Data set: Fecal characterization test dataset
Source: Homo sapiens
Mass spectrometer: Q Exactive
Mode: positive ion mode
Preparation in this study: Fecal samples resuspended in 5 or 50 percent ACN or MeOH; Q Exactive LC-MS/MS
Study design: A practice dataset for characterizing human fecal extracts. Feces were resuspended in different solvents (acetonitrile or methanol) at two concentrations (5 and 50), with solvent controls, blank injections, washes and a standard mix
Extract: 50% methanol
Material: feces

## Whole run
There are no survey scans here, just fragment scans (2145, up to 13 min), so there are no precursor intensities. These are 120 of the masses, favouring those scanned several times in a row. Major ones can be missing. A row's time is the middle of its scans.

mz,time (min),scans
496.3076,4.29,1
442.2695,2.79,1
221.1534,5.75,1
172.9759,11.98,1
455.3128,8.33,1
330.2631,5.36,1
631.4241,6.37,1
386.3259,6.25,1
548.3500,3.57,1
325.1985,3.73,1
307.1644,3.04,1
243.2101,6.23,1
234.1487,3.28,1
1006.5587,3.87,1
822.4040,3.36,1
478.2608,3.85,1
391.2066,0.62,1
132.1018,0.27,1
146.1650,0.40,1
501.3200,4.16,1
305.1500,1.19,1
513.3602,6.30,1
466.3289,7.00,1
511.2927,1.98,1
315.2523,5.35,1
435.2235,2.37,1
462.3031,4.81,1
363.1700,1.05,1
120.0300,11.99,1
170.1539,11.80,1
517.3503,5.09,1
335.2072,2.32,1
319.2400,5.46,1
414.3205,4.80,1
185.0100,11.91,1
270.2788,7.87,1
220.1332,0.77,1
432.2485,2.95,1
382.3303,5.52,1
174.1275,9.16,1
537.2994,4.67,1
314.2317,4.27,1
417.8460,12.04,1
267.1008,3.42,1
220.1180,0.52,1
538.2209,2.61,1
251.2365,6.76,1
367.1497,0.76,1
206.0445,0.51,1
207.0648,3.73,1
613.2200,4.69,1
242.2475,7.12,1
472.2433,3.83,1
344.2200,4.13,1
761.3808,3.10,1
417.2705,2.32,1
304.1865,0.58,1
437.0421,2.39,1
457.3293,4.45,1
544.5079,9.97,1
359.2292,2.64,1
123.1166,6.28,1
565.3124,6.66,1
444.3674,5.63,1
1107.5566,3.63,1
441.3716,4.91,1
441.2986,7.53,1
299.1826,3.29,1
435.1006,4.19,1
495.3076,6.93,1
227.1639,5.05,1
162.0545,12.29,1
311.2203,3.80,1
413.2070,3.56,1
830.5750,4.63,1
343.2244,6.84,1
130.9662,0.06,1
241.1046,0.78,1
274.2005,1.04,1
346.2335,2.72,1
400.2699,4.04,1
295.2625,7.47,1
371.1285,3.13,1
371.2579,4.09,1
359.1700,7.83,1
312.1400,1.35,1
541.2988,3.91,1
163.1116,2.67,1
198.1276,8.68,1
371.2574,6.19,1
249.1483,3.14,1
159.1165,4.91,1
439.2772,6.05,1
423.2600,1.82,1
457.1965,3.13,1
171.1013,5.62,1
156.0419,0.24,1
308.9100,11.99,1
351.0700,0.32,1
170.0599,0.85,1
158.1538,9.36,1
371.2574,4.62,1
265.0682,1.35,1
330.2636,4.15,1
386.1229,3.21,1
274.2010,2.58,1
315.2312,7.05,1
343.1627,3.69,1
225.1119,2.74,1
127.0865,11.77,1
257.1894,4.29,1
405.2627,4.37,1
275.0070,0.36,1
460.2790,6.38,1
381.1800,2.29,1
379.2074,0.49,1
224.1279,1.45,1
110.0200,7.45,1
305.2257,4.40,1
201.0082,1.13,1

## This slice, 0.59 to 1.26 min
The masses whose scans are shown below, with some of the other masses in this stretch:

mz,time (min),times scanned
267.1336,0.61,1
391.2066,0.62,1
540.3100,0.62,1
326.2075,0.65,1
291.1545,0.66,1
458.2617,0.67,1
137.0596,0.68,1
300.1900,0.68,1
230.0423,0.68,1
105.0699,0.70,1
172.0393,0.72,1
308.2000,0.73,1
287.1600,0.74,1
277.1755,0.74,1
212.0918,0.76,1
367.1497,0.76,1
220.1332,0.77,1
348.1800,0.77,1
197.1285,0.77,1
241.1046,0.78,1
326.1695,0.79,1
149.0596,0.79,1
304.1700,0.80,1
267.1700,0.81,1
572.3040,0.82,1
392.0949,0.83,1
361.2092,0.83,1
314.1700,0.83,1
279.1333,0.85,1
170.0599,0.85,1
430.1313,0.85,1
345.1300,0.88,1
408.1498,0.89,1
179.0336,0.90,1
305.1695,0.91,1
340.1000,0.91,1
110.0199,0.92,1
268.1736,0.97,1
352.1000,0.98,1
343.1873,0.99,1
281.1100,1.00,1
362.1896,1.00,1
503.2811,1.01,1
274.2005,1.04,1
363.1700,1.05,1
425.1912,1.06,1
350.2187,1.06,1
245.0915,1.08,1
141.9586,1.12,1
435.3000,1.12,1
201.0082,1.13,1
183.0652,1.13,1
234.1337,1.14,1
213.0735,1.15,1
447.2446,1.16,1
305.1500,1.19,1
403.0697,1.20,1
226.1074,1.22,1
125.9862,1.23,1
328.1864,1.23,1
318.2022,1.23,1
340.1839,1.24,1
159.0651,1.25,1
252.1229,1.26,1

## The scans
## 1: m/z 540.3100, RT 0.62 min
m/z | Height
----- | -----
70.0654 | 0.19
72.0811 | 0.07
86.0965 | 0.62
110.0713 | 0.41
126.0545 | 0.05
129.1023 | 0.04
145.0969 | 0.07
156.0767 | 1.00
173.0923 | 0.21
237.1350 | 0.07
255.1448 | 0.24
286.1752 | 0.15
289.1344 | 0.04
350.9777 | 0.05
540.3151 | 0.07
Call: Low-mass fragments fit 173.0923 C7H13N2O3+, 156.0767 C6H10N3O2+, 145.0969 C6H13N2O2+, 110.0713 C5H8N3+, 86.0965 C5H12N+, 72.0811 C4H10N+, 70.0654 C4H8N+.

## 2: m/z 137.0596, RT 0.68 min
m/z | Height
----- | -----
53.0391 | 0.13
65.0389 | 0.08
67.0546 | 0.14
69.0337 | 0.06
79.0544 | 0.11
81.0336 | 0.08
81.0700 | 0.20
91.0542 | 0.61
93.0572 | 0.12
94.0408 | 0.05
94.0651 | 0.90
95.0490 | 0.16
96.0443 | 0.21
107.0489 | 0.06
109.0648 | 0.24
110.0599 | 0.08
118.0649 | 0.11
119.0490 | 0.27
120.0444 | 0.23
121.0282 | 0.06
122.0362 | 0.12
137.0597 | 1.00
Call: Composition C8H9O2+; not identified further.
Fragment ions: 53.0391 = C4H5+ loss of C4H4O2; 65.0389 = C5H5+ loss of C3H4O2; 67.0546 = C5H7+ loss of C3H2O2; 69.0337 = C4H5O+ loss of C4H4O; 79.0544 = C6H7+ loss of C2H2O2; 81.0336 = C5H5O+ loss of C3H4O; 81.0700 = C6H9+ loss of C2O2; 91.0542 = C7H7+ loss of CH2O2; 95.0490 = C6H7O+ loss of C2H2O; 107.0489 = C7H7O+ loss of CH2O; 109.0648 = C7H9O+ loss of CO; 119.0490 = C8H7O+ loss of H2O; 121.0282 = C7H5O2+ loss of CH4; 122.0362 = C7H6O2+•; 137.0597 = C8H9O2+ precursor

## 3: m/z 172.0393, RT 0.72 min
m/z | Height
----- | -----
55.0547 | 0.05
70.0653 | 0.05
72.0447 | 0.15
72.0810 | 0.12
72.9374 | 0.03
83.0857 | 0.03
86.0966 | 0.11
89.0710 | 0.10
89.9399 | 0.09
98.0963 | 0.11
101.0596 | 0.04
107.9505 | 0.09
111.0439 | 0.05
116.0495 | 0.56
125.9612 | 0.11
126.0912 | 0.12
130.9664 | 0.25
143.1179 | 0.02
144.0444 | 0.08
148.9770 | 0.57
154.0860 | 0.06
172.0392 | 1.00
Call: Composition C10H6NO2+; not identified further. This ion alone may not settle the call.

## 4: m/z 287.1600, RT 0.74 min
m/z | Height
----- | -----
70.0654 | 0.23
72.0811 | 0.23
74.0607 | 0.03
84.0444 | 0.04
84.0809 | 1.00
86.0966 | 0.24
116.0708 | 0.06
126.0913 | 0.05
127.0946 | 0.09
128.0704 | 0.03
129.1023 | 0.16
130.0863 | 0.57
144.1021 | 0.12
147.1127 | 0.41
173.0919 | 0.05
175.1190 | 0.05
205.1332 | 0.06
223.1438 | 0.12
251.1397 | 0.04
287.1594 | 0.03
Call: Ion C13H23N2O5+, likely [M+H]+ of C13H22N2O5; structure open. Likely class: Carboxylic acids and derivatives.
Fragment ions: 70.0654 = C4H8N+; 72.0811 = C4H10N+; 84.0444 = C4H6NO+; 84.0809 = C5H10N+; 86.0966 = C5H12N+; 116.0708 = C5H10NO2+; 126.0913 = C7H12NO+; 129.1023 = C6H13N2O+; 130.0863 = C6H12NO2+; 144.1021 = C7H14NO2+; 147.1127 = C6H15N2O2+; 173.0919 = C7H13N2O3+; 205.1332 = C12H17N2O+; 223.1438 = C12H19N2O2+ loss of CH2O2 + H2O; 251.1397 = C13H19N2O3+ loss of 2 H2O; 287.1594 = C13H23N2O5+ precursor

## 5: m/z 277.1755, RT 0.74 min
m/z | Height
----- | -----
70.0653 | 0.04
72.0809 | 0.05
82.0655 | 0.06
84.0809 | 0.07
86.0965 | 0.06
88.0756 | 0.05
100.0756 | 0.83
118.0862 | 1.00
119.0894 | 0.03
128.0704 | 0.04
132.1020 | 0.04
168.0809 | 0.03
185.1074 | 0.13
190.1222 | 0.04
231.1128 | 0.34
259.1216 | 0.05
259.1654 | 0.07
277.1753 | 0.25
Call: Ion C12H25N2O5+, likely [M+H]+ of C12H24N2O5; structure open. Likely class: Carboxylic acids and derivatives.
Fragment ions: 70.0653 = C4H8N+; 72.0809 = C4H10N+; 82.0655 = C5H8N+; 84.0809 = C5H10N+; 86.0965 = C5H12N+; 88.0756 = C4H10NO+; 100.0756 = C5H10NO+; 118.0862 = C5H12NO2+; 259.1654 = C12H23N2O4+ loss of H2O; 277.1753 = C12H25N2O5+ precursor

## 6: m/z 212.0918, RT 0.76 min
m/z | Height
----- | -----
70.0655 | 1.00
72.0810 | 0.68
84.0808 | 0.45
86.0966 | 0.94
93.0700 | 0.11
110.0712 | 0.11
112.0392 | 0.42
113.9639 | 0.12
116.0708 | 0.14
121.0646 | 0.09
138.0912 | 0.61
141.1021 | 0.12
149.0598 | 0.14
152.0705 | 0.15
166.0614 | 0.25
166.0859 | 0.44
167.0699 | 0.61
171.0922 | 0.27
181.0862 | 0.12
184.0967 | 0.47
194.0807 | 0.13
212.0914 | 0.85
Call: Composition C10H14NO4+; not identified further.
Fragment ions: 70.0655 = C4H8N+; 72.0810 = C4H10N+; 84.0808 = C5H10N+; 93.0700 = C7H9+; 112.0392 = C5H6NO2+; 116.0708 = C5H10NO2+ loss of C5H4O2; 121.0646 = C8H9O+ loss of C2H5NO3; 138.0912 = C8H12NO+ loss of C2H2O3; 149.0598 = C9H9O2+ loss of CH5NO2; 152.0705 = C8H10NO2+ loss of C2H4O2; 166.0859 = C9H12NO2+ loss of CH2O2; 167.0699 = C9H11O3+ loss of CH3NO; 184.0967 = C9H14NO3+ loss of CO; 194.0807 = C10H12NO3+ loss of H2O; 212.0914 = C10H14NO4+ precursor

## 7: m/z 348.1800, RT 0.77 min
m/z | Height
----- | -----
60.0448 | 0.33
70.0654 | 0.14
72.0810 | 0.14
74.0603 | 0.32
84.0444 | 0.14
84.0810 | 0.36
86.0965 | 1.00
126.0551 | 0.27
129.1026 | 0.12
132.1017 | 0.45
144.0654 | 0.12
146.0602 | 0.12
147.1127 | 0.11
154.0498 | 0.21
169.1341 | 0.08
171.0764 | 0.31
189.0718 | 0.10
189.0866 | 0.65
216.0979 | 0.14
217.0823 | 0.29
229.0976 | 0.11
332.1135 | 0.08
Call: Low-mass fragments fit 171.0764 C7H11N2O3+, 169.1341 C9H17N2O+, 154.0498 C7H8NO3+, 147.1127 C6H15N2O2+, 144.0654 C6H10NO3+, 132.1017 C6H14NO2+, 129.1026 C6H13N2O+, 126.0551 C6H8NO2+, 86.0965 C5H12N+, 84.0810 C5H10N+, 84.0444 C4H6NO+, 74.0603 C3H8NO+, 72.0810 C4H10N+, 70.0654 C4H8N+, 60.0448 C2H6NO+.

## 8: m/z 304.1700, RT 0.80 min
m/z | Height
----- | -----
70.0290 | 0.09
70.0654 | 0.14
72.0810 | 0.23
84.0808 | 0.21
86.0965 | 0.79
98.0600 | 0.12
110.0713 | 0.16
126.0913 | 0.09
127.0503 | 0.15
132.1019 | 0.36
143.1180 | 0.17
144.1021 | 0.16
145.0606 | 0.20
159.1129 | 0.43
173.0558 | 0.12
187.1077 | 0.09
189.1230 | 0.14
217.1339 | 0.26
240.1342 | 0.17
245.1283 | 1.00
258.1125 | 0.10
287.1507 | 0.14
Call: Low-mass fragments fit 159.1129 C7H15N2O2+, 145.0606 C5H9N2O3+, 144.1021 C7H14NO2+, 143.1180 C7H15N2O+, 132.1019 C6H14NO2+, 127.0503 C5H7N2O2+, 126.0913 C7H12NO+, 110.0713 C5H8N3+, 98.0600 C5H8NO+, 86.0965 C5H12N+, 84.0808 C5H10N+, 72.0810 C4H10N+, 70.0654 C4H8N+, 70.0290 C3H4NO+.

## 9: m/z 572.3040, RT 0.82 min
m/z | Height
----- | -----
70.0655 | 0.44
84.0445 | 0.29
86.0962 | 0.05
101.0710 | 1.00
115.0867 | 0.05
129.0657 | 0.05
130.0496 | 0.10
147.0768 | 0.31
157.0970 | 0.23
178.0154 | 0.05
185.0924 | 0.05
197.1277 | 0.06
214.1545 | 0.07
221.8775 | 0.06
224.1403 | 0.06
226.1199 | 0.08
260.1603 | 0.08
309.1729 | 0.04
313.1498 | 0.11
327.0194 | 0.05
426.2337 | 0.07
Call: Ion C24H42N7O9+, likely [M+H]+ of C24H41N7O9; structure open. Likely class: Polypeptides.
Fragment ions: 70.0655 = C4H8N+; 84.0445 = C4H6NO+; 86.0962 = C5H12N+; 101.0710 = C4H9N2O+; 115.0867 = C5H11N2O+; 129.0657 = C5H9N2O2+; 130.0496 = C5H8NO3+; 147.0768 = C5H11N2O3+; 157.0970 = C7H13N2O2+; 185.0924 = C8H13N2O3+; 197.1277 = C10H17N2O2+; 214.1545 = C10H20N3O2+; 260.1603 = C11H22N3O4+; 426.2337 = C19H32N5O6+

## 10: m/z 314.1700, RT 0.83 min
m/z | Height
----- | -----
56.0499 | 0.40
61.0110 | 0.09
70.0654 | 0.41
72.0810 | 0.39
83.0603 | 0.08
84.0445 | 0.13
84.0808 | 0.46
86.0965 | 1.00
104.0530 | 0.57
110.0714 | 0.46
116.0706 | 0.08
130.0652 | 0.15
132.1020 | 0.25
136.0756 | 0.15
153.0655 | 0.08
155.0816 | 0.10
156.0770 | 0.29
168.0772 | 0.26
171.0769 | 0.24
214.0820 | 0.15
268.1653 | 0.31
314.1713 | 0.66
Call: Ion formula probably C14H24N3O5+.
Fragment ions: 56.0499 = C3H6N+; 70.0654 = C4H8N+; 72.0810 = C4H10N+; 83.0603 = C4H7N2+; 84.0445 = C4H6NO+; 84.0808 = C5H10N+; 86.0965 = C5H12N+; 110.0714 = C5H8N3+; 116.0706 = C5H10NO2+; 130.0652 = C9H8N+; 132.1020 = C6H14NO2+; 136.0756 = C8H10NO+; 153.0655 = C7H9N2O2+; 155.0816 = C7H11N2O2+; 156.0770 = C6H10N3O2+; 168.0772 = C7H10N3O2+; 171.0769 = C7H11N2O3+; 214.0820 = C8H12N3O4+; 268.1653 = C13H22N3O3+ loss of CH2O2; 314.1713 = C14H24N3O5+ precursor

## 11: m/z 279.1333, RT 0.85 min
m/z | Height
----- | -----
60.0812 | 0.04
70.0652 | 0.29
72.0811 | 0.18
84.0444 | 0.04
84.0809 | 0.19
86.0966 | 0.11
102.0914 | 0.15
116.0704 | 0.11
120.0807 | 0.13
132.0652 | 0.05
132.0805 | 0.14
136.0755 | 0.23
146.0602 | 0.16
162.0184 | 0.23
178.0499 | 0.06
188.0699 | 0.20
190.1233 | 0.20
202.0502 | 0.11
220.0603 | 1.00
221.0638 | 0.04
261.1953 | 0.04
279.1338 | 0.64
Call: Ion formula probably C14H19N2O4+.
Fragment ions: 70.0652 = C4H8N+; 72.0811 = C4H10N+; 84.0809 = C5H10N+; 86.0966 = C5H12N+; 102.0914 = C5H12NO+; 116.0704 = C5H10NO2+; 120.0807 = C8H10N+; 132.0652 = C5H10NO3+; 132.0805 = C9H10N+; 136.0755 = C8H10NO+; 146.0602 = C9H8NO+; 178.0499 = C9H8NO3+; 188.0699 = C11H10NO2+ loss of C3H9NO2; 190.1233 = C12H16NO+ loss of C2H3NO3; 202.0502 = C11H8NO3+; 220.0603 = C11H10NO4+ loss of C3H9N; 279.1338 = C14H19N2O4+ precursor

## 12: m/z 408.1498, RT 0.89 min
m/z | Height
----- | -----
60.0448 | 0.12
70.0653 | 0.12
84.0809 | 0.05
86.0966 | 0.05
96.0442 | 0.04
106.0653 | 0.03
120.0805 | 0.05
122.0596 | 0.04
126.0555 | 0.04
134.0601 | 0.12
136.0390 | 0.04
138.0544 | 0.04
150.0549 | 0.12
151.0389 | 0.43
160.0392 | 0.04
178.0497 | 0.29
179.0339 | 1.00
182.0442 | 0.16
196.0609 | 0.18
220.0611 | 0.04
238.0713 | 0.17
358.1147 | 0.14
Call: Composition C16H26NO11+; not identified further. Likely class: Organooxygen compounds.
Fragment ions: 60.0448 = C2H6NO+; 70.0653 = C4H8N+; 84.0809 = C5H10N+; 86.0966 = C5H12N+; 120.0805 = C8H10N+; 126.0555 = C6H8NO2+; 134.0601 = C8H8NO+; 150.0549 = C8H8NO2+; 151.0389 = C8H7O3+; 160.0392 = C9H6NO2+; 178.0497 = C9H8NO3+; 179.0339 = C9H7O4+; 182.0442 = C8H8NO4+; 196.0609 = C9H10NO4+; 220.0611 = C11H10NO4+

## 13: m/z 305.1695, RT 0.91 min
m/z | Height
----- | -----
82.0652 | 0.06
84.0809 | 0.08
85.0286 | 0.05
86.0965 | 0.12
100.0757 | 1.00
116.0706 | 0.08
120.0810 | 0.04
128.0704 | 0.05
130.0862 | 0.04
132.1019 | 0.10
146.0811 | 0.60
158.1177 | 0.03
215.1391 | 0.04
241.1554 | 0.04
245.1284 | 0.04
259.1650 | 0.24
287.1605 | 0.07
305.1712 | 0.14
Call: Ion C13H25N2O6+, likely [M+H]+ of C13H24N2O6; structure open. Likely class: Carboxylic acids and derivatives.
Structure candidates for C13H24N2O6 [M+H]+, most likely first: CCC(C)C(NC(=O)C(NC(C)C(=O)O)C(C)O)C(=O)O (in silico) (0.05); CCC(C)C(NC(=O)C(C)NC(C(=O)O)C(C)O)C(=O)O (in silico) (0.05); other (0.90)
Fragment ions: 82.0652 = C5H8N+; 84.0809 = C5H10N+; 85.0286 = C4H5O2+; 86.0965 = C5H12N+; 100.0757 = C5H10NO+; 116.0706 = C5H10NO2+; 128.0704 = C6H10NO2+; 130.0862 = C6H12NO2+; 132.1019 = C6H14NO2+; 146.0811 = C6H12NO3+; 259.1650 = C12H23N2O4+ loss of CH2O2; 287.1605 = C13H23N2O5+ loss of H2O; 305.1712 = C13H25N2O6+ precursor

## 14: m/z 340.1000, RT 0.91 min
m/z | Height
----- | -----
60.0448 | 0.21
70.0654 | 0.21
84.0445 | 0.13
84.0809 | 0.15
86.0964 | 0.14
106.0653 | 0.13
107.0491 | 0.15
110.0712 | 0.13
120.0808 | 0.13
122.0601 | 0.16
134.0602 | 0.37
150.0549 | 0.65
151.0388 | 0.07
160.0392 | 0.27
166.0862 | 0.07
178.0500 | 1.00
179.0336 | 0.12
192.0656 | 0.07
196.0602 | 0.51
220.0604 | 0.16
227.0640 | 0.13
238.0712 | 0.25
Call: Low-mass fragments fit 122.0601 C7H8NO+, 120.0808 C8H10N+, 110.0712 C5H8N3+, 107.0491 C7H7O+, 106.0653 C7H8N+, 86.0964 C5H12N+, 84.0809 C5H10N+, 84.0445 C4H6NO+, 70.0654 C4H8N+, 60.0448 C2H6NO+. Formula candidates: C13H19NNaO8+, score 0.43.

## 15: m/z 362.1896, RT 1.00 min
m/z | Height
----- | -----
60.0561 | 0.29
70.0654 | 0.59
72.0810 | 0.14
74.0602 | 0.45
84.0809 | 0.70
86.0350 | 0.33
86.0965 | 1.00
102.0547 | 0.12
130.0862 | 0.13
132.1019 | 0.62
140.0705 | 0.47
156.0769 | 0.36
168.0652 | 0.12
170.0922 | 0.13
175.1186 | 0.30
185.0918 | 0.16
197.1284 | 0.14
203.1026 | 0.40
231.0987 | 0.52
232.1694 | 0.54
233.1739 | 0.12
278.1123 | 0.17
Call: Low-mass fragments fit 170.0922 C7H12N3O2+, 156.0769 C6H10N3O2+, 140.0705 C7H10NO2+, 132.1019 C6H14NO2+, 130.0862 C6H12NO2+, 102.0547 C4H8NO2+, 86.0965 C5H12N+, 84.0809 C5H10N+, 74.0602 C3H8NO+, 72.0810 C4H10N+, 70.0654 C4H8N+.

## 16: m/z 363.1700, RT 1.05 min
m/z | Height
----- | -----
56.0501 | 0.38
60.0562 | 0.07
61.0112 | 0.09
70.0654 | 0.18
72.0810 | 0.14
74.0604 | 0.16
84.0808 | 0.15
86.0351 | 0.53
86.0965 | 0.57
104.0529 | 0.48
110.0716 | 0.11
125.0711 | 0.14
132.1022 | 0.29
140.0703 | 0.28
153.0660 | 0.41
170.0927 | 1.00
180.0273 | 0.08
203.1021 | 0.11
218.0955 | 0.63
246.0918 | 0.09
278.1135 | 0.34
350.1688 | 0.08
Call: Low-mass fragments fit 153.0660 C7H9N2O2+, 140.0703 C7H10NO2+, 132.1022 C6H14NO2+, 125.0711 C6H9N2O+, 110.0716 C5H8N3+, 86.0965 C5H12N+, 84.0808 C5H10N+, 74.0604 C3H8NO+, 72.0810 C4H10N+, 70.0654 C4H8N+, 56.0501 C3H6N+.

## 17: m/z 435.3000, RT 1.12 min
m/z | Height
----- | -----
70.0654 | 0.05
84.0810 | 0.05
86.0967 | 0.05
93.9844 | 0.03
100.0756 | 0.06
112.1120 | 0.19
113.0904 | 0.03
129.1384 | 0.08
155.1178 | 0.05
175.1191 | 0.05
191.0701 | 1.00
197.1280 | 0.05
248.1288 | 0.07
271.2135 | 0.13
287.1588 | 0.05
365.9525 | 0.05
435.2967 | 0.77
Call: Low-mass fragments fit 155.1178 C8H15N2O+, 129.1384 C7H17N2+, 112.1120 C7H14N+, 100.0756 C5H10NO+, 84.0810 C5H10N+, 70.0654 C4H8N+.

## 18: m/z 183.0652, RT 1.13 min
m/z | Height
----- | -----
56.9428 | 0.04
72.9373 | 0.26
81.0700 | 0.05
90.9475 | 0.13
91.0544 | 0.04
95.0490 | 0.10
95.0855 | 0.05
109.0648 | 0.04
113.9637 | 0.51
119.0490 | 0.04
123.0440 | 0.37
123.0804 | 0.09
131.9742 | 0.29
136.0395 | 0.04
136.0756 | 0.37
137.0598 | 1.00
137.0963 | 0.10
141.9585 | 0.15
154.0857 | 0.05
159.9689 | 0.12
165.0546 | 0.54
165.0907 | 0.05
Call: Ion C9H11O4+, likely [M+H]+ of C9H10O4; structure open.
Structure candidates for C9H10O4 [M+H]+, most likely first: Hydroxyphenyllactic acid, O=C(O)C(O)Cc1ccc(O)cc1 (0.11); 3,5-Dihydroxyphenylpropionoic acid, O=C(O)CCc1cc(O)cc(O)c1 (0.08); O=C(O)CCc1ccc(O)cc1O (0.06); Dihydrocaffeic acid, O=C(O)CCc1ccc(O)c(O)c1 (0.05); Dictyofuran A, Cc1cc2c(o1)CC(O)C(O)C2=O (0.04); other (0.66)
Fragment ions: 81.0700 = C6H9+; 91.0544 = C7H7+ loss of C2H4O4; 95.0490 = C6H7O+ loss of C3H4O3; 95.0855 = C7H11+ loss of C2O4; 109.0648 = C7H9O+ loss of C2H2O3; 119.0490 = C8H7O+ loss of CH2O2 + H2O; 123.0440 = C7H7O2+ loss of C2H4O2; 137.0598 = C8H9O2+ loss of CH2O2; 165.0546 = C9H9O3+ loss of H2O

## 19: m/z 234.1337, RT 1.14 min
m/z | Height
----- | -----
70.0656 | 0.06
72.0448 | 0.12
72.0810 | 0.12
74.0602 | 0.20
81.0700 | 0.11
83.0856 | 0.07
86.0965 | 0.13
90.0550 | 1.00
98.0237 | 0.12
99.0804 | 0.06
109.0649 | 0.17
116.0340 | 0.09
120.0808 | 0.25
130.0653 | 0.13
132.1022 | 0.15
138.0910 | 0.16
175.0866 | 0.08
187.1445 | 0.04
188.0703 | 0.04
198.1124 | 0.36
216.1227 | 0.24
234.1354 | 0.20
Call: Ion C10H20NO5+, likely [M+H]+ of C10H19NO5; structure open.
Structure candidates for C10H19NO5 [M+H]+, most likely first: CC(O)C(C)(C)C(O)C(=O)NCCC(=O)O (0.20); CCC(C)(CO)C(O)C(=O)NCCC(=O)O (in silico) (0.10); CC(C)(CCO)C(O)C(=O)NCCC(=O)O (0.03); other (0.67)
Fragment ions: 70.0656 = C4H8N+; 72.0448 = C3H6NO+; 72.0810 = C4H10N+; 74.0602 = C3H8NO+; 81.0700 = C6H9+; 83.0856 = C6H11+; 86.0965 = C5H12N+; 90.0550 = C3H8NO2+; 98.0237 = C4H4NO2+; 99.0804 = C6H11O+; 109.0649 = C7H9O+; 116.0340 = C4H6NO3+; 120.0808 = C8H10N+; 130.0653 = C9H8N+; 132.1022 = C6H14NO2+; 138.0910 = C8H12NO+; 198.1124 = C10H16NO3+ loss of 2 H2O; 216.1227 = C10H18NO4+ loss of H2O; 234.1354 = C10H20NO5+ precursor

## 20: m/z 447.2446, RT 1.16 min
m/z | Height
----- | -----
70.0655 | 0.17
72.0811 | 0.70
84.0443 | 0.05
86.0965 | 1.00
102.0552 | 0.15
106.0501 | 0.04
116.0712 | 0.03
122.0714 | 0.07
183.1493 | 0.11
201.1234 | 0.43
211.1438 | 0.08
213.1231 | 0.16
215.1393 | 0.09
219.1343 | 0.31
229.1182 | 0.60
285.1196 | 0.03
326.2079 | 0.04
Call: Ion C19H35N4O8+, likely [M+H]+ of C19H34N4O8; structure open. Likely class: Polypeptides.
Structure candidates for C19H34N4O8 [M+H]+, most likely first: CCC(C)C(NC(=O)C(CCC(=O)O)NC(=O)C(N)C(C)C)C(=O)NC(CO)C(=O)O (in silico) (0.16); other (0.84)
Fragment ions: 70.0655 = C4H8N+; 72.0811 = C4H10N+; 84.0443 = C4H6NO+; 86.0965 = C5H12N+; 102.0552 = C4H8NO2+; 106.0501 = C3H8NO3+; 122.0714 = C6H8N3+; 183.1493 = C10H19N2O+; 201.1234 = C9H17N2O3+; 211.1438 = C11H19N2O2+; 213.1231 = C10H17N2O3+; 215.1393 = C10H19N2O3+; 219.1343 = C9H19N2O4+; 229.1182 = C10H17N2O4+; 326.2079 = C16H28N3O4+

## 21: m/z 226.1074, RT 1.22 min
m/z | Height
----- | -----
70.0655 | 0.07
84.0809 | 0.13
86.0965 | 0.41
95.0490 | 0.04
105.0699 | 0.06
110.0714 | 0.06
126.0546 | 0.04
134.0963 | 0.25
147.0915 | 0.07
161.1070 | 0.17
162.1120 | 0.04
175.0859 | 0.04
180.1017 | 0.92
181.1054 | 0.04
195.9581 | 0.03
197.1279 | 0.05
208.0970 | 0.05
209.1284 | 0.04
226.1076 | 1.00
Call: Ion C11H16NO4+, likely [M+H]+ of C11H15NO4; structure open. Likely class: Carboxylic acids and derivatives.
Fragment ions: 70.0655 = C4H8N+; 84.0809 = C5H10N+; 86.0965 = C5H12N+; 95.0490 = C6H7O+; 105.0699 = C8H9+; 126.0546 = C6H8NO2+; 134.0963 = C9H12N+ loss of C2H4O4; 180.1017 = C10H14NO2+ loss of CH2O2; 208.0970 = C11H14NO3+ loss of H2O; 226.1076 = C11H16NO4+ precursor

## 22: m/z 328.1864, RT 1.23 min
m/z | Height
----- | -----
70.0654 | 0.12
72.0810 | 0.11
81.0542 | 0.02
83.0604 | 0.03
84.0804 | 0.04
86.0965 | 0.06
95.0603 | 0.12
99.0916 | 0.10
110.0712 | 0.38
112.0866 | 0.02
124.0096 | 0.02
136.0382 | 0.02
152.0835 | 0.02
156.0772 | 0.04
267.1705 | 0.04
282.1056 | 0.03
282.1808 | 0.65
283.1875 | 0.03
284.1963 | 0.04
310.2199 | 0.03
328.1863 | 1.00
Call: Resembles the [M+H]+ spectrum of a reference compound (CCCCCCCCC(=O)NC(Cc1c[nH]cn1)C(=O)O, m/z 296.1969); the precursor differs by +O2. Ion C15H26N3O5+, neutral C15H25N3O5. The formula is firmer than the structure.
Fragment ions: 70.0654 = C4H8N+; 72.0810 = C4H10N+; 83.0604 = C4H7N2+; 84.0804 = C5H10N+; 86.0965 = C5H12N+; 95.0603 = C5H7N2+; 110.0712 = C5H8N3+; 112.0866 = C5H10N3+; 156.0772 = C6H10N3O2+; 267.1705 = C14H23N2O3+ loss of CH3NO2; 282.1808 = C14H24N3O3+ loss of CH2O2; 284.1963 = C14H26N3O3+ loss of CO2; 328.1863 = C15H26N3O5+ precursor

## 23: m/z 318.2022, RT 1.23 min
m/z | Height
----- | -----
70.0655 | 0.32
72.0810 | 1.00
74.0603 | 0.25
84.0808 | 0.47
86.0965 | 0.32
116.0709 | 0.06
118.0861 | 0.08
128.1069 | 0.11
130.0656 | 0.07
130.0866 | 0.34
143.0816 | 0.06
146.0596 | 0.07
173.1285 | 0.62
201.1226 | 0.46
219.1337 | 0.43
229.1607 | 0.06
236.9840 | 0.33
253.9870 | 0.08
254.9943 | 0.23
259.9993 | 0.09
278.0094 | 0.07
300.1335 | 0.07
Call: Ion C14H28N3O5+, likely [M+H]+ of C14H27N3O5; structure open.
Structure candidates for C14H27N3O5 [M+H]+, most likely first: Val-Thr-Val, CC(C)C(N)C(=O)NC(C(=O)NC(C(=O)O)C(C)C)C(C)O (0.49); other (0.51)
Fragment ions: 70.0655 = C4H8N+; 72.0810 = C4H10N+; 74.0603 = C3H8NO+; 84.0808 = C5H10N+; 86.0965 = C5H12N+; 116.0709 = C5H10NO2+; 118.0861 = C5H12NO2+; 128.1069 = C7H14NO+; 130.0656 = C9H8N+; 130.0866 = C6H12NO2+; 143.0816 = C6H11N2O2+; 146.0596 = C9H8NO+; 173.1285 = C8H17N2O2+; 201.1226 = C9H17N2O3+; 219.1337 = C9H19N2O4+ loss of C5H9NO

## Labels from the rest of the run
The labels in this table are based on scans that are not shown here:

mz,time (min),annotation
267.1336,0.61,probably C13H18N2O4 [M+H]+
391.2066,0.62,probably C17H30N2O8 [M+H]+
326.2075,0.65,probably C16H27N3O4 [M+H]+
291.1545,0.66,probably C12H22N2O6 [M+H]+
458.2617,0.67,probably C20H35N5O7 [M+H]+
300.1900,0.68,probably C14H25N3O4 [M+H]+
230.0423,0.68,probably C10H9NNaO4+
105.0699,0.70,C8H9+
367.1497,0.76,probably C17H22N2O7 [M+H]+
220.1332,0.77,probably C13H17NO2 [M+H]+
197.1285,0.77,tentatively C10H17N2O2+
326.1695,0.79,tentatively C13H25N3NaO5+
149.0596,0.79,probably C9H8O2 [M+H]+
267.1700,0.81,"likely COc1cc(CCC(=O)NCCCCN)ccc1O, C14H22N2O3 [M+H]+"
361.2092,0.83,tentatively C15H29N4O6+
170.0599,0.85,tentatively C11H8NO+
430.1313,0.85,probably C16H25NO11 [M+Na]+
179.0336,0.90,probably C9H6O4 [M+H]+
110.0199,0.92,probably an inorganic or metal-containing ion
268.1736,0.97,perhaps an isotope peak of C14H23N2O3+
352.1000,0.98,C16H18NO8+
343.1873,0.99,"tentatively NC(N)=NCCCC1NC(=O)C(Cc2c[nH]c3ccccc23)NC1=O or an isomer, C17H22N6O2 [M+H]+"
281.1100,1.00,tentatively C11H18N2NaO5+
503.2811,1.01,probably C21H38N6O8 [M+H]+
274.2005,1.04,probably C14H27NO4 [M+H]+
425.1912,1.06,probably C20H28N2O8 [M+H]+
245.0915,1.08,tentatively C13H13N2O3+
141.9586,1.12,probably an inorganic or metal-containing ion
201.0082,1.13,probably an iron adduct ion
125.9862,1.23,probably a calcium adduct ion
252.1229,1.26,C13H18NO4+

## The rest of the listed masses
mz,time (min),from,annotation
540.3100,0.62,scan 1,not assigned
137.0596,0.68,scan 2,C8H9O2+
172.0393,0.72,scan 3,probably C10H6NO2+
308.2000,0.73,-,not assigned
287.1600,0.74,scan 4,probably C13H22N2O5 [M+H]+
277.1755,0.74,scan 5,probably C12H24N2O5 [M+H]+
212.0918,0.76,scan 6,C10H14NO4+
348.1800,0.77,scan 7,not assigned
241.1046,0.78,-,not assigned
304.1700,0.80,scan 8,not assigned
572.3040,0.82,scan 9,probably C24H41N7O9 [M+H]+
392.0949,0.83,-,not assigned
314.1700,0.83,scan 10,tentatively C14H24N3O5+
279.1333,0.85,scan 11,tentatively C14H19N2O4+
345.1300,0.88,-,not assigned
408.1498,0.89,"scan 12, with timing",probably [M+H]+ of the molecule that gives 430.1313 (C16H25NO11)
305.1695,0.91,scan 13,probably C13H24N2O6 [M+H]+
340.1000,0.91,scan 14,not assigned
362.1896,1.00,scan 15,not assigned
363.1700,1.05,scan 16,not assigned
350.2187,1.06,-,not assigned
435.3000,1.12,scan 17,not assigned
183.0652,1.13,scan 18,probably C9H10O4 [M+H]+
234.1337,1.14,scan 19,probably C10H19NO5 [M+H]+
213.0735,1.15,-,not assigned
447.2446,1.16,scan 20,probably C19H34N4O8 [M+H]+
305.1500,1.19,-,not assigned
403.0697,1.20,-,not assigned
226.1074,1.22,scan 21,probably C11H15NO4 [M+H]+
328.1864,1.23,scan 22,probably C15H25N3O5 [M+H]+
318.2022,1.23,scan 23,probably C14H27N3O5 [M+H]+
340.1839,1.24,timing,probably [M+Na]+ of the molecule that gives 318.2022 (C14H27N3O5)
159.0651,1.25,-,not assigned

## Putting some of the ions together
- At 0.85 min, 2 masses probably come from one molecule, C16H25NO11: 430.1313 [M+Na]+ and 408.1498 [M+H]+.
- At 1.23 min, 2 masses probably come from one molecule, C14H27N3O5: 318.2022 [M+H]+ and 340.1839 [M+Na]+.